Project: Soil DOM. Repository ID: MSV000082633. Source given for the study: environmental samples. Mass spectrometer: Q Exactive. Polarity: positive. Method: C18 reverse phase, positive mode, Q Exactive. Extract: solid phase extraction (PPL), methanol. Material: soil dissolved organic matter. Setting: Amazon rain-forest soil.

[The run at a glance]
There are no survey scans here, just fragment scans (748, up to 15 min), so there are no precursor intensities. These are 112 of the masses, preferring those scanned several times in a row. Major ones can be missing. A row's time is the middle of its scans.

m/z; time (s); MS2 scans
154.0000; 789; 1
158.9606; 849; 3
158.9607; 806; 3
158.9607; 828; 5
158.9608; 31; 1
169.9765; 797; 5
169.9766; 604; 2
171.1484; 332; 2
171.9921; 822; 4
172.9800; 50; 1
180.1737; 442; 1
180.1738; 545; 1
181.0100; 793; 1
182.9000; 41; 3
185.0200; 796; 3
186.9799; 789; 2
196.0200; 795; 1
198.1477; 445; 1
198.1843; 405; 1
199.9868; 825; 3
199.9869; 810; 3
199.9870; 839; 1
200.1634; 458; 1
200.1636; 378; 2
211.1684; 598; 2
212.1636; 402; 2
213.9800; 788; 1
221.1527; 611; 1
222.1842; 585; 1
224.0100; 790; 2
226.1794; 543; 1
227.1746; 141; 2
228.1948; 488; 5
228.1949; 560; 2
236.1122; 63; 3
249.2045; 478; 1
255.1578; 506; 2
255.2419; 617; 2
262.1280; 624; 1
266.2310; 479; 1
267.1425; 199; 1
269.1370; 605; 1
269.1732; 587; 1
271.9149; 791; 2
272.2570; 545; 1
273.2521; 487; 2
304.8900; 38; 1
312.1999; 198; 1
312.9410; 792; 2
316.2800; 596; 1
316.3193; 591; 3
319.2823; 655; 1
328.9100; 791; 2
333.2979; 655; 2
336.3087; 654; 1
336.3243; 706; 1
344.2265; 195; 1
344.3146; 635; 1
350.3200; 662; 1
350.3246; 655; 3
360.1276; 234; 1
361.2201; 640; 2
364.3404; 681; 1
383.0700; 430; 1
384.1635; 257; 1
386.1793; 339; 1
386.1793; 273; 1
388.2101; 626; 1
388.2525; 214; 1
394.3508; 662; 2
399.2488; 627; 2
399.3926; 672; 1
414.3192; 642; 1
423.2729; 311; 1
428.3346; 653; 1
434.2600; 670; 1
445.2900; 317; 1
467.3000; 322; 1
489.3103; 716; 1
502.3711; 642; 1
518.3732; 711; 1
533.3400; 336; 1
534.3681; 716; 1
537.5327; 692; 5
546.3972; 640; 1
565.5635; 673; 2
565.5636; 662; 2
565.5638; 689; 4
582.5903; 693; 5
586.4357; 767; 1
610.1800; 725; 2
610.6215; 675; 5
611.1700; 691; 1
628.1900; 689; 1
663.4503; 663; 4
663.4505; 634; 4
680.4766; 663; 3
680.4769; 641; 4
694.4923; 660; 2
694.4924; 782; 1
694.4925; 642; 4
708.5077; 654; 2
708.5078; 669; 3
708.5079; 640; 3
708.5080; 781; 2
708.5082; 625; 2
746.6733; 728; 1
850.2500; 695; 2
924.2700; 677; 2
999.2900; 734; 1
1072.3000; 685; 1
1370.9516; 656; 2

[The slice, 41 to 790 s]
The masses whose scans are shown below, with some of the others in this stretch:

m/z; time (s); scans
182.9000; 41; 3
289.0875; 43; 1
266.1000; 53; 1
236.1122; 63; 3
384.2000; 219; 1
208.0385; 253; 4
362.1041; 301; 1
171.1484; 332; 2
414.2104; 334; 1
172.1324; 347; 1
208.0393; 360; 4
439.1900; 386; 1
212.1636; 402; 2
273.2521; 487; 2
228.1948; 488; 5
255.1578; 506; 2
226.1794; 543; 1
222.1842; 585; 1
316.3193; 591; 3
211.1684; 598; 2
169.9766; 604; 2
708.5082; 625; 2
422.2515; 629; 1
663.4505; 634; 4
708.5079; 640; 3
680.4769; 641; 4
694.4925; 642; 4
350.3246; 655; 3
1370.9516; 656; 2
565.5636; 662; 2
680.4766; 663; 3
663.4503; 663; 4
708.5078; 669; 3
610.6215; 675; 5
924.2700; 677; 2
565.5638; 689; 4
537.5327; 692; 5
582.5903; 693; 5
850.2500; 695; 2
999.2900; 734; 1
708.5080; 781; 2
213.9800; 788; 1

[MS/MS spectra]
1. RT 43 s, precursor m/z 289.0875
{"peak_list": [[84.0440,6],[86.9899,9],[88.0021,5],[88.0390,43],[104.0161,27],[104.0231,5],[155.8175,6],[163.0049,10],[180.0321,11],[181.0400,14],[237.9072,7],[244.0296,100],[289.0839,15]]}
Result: Losses from the precursor: C2H7N to 244.0296. No formula scored well. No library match.

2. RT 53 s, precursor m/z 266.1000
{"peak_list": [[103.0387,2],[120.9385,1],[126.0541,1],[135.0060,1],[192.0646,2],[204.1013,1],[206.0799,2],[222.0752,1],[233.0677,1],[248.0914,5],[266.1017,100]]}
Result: Losses from the precursor: C2H4O2 to 206.0799. No formula scored well. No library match.

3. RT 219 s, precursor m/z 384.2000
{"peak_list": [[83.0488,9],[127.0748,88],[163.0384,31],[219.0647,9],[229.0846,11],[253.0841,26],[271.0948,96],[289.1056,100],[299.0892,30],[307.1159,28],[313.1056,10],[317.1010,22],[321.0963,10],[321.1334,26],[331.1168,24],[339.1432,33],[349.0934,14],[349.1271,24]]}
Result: Tentative composition C19H30NO7+.
Annotated peaks:
83.0488: C5H7O+
127.0748: C7H11O2+
163.0384: C9H7O3+
253.0841: C16H13O3+
271.0948: C16H15O4+
289.1056: C16H17O5+
307.1159: C16H19O6+
339.1432: C17H23O7+

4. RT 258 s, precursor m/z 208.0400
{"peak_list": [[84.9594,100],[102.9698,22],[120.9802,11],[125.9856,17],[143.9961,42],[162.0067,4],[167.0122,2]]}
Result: Likely inorganic or metal-containing ion.

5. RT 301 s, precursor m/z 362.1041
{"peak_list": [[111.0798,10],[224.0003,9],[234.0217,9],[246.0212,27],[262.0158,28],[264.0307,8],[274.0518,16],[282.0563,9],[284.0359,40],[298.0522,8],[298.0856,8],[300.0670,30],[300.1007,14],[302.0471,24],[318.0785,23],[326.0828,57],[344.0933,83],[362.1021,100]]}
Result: Losses from the precursor: H2O to 344.0933, 2 H2O to 326.0828. Candidate ion formulas, none certain: C12H21NNaO10+, score 0.59; C18H20NO5S+, score 0.40. The first would be C12H21NO10 as [M+Na]+. Under C12H21NNaO10+: fragments: 344.0933 C12H19NNaO9+, 318.0785 C10H17NNaO9+, 302.0471 C9H13NNaO9+, 300.0670 C10H15NNaO8+, 274.0518 C8H13NNaO8+, 264.0307 C6H11NNaO9+, 262.0158 C6H9NNaO9+, 246.0212 C6H9NNaO8+, 234.0217 C5H9NNaO8+, 224.0003 C3H7NNaO9+, 111.0798 C7H11O+. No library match.

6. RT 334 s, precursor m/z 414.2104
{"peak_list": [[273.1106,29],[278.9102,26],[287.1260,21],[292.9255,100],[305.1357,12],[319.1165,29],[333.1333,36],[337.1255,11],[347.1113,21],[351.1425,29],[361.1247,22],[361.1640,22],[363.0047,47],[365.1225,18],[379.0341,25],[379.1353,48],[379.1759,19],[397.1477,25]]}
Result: The ion is C20H32NO8+. A better scan would help confirm this. Some main peaks are unassigned, so the spectrum may be mixed.

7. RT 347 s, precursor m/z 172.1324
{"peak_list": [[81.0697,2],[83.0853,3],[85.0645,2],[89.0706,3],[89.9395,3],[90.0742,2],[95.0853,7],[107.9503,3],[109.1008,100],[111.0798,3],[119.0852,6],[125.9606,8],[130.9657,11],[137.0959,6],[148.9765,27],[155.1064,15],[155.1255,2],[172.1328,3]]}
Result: Likely formula C9H14O2 ([M+NH4]+, ion C9H18NO2+).
Annotated peaks:
95.0853: C7H11+
109.1008: C8H13+
119.0852: C9H11+
137.0959: C9H13O+
155.1064: C9H15O2+
172.1328: C9H18NO2+ (precursor)

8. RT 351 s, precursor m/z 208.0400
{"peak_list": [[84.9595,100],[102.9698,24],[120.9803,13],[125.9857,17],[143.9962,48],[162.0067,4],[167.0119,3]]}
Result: Likely inorganic or metal-containing ion.

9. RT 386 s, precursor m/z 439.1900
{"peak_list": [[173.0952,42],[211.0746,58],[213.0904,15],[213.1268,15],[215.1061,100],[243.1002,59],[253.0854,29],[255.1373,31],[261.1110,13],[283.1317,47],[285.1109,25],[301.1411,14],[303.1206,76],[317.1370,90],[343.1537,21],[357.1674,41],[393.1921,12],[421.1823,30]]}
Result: No formula scored well. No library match.

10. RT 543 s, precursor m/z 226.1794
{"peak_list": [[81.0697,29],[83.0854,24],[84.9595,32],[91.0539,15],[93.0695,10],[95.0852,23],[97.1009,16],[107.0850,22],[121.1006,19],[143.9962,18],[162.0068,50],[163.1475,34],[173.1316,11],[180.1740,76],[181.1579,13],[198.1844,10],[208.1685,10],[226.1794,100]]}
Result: Tentative composition C13H24NO2+.
Annotated peaks:
81.0697: C6H9+
83.0854: C6H11+
91.0539: C7H7+
93.0695: C7H9+
95.0852: C7H11+
97.1009: C7H13+
107.0850: C8H11+
121.1006: C9H13+
163.1475: C12H19+
173.1316: C13H17+
180.1740: C12H22N+
181.1579: C12H21O+
198.1844: C12H24NO+
208.1685: C13H22NO+
226.1794: C13H24NO2+ (precursor)

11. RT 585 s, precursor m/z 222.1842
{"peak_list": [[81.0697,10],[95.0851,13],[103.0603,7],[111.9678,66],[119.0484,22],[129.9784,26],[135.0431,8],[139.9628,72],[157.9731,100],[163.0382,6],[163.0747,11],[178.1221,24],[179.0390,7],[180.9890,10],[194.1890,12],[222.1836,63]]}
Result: Tentative composition C14H24NO+. Possibly formed in the source. Some main peaks are unassigned, so the spectrum may be mixed.

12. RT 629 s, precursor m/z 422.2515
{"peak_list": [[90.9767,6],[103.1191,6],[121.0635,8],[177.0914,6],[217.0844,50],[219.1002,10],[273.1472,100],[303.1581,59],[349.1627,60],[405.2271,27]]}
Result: Likely formula C23H32O6 ([M+NH4]+, ion C23H36NO6+).
Annotated peaks:
121.0635: C8H9O+
217.0844: C13H13O3+
219.1002: C13H15O3+
273.1472: C17H21O3+
303.1581: C18H23O4+
349.1627: C19H25O6+

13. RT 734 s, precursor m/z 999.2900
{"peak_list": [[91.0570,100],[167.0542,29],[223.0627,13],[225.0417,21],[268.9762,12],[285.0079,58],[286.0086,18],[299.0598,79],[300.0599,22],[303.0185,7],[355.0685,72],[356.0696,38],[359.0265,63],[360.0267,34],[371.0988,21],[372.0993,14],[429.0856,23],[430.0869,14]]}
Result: Likely siloxane background ion.

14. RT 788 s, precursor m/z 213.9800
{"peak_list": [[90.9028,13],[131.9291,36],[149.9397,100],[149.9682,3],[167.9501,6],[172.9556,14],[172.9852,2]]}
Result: Likely inorganic or metal-containing ion.

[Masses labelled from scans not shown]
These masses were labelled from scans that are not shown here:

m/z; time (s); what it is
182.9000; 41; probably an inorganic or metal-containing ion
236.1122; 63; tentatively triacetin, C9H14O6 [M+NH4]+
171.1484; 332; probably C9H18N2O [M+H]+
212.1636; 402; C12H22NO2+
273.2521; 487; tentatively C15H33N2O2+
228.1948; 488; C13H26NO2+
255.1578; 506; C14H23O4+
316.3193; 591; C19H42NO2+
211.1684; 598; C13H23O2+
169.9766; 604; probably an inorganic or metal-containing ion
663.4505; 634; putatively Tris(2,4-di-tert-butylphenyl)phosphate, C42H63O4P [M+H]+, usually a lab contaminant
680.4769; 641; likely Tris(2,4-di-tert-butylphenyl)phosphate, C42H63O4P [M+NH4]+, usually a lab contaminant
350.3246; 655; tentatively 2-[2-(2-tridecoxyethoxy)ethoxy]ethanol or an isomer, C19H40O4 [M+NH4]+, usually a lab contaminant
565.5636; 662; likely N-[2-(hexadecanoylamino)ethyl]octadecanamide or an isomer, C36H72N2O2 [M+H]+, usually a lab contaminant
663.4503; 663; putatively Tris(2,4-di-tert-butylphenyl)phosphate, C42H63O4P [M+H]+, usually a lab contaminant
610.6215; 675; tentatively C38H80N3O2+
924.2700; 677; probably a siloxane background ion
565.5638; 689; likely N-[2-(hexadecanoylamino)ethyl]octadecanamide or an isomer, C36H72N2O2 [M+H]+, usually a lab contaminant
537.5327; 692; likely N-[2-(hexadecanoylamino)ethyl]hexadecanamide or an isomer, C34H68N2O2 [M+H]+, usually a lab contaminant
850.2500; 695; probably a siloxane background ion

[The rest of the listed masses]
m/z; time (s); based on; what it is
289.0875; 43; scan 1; no label
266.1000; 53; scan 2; no label
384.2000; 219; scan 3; tentatively C19H30NO7+
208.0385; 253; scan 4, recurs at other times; probably an inorganic or metal-containing ion (perhaps background, or a peak's tail)
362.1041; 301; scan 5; no label
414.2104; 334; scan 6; probably C20H32NO8+ (the spectrum may be mixed)
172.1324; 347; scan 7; probably C9H14O2 [M+NH4]+
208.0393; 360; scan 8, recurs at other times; probably an inorganic or metal-containing ion (perhaps background, or a peak's tail)
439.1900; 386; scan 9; no label
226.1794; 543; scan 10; tentatively C13H24NO2+
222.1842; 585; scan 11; tentatively C14H24NO+ (the spectrum may be mixed)
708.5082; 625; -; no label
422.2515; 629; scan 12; probably C23H32O6 [M+NH4]+
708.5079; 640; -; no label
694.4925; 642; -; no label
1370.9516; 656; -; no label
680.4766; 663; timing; probably [M+NH4]+ of the molecule that gives 663.4503 (putatively Tris(2,4-di-tert-butylphenyl)phosphate), usually a lab contaminant
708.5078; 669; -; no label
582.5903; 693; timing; probably [M+NH4]+ of the molecule that gives 565.5638 (likely N-[2-(hexadecanoylamino)ethyl]octadecanamide or an isomer), usually a lab contaminant
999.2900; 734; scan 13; probably a siloxane background ion
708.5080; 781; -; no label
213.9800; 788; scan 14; probably an inorganic or metal-containing ion

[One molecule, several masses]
- At 663 s, 2 masses probably come from one molecule, putatively Tris(2,4-di-tert-butylphenyl)phosphate (C42H63O4P), usually a lab contaminant: 663.4503 [M+H]+ and 680.4766 [M+NH4]+.
- At 689 s, 2 masses probably come from one molecule, likely N-[2-(hexadecanoylamino)ethyl]octadecanamide or an isomer (C36H72N2O2), usually a lab contaminant: 565.5638 [M+H]+ and 582.5903 [M+NH4]+.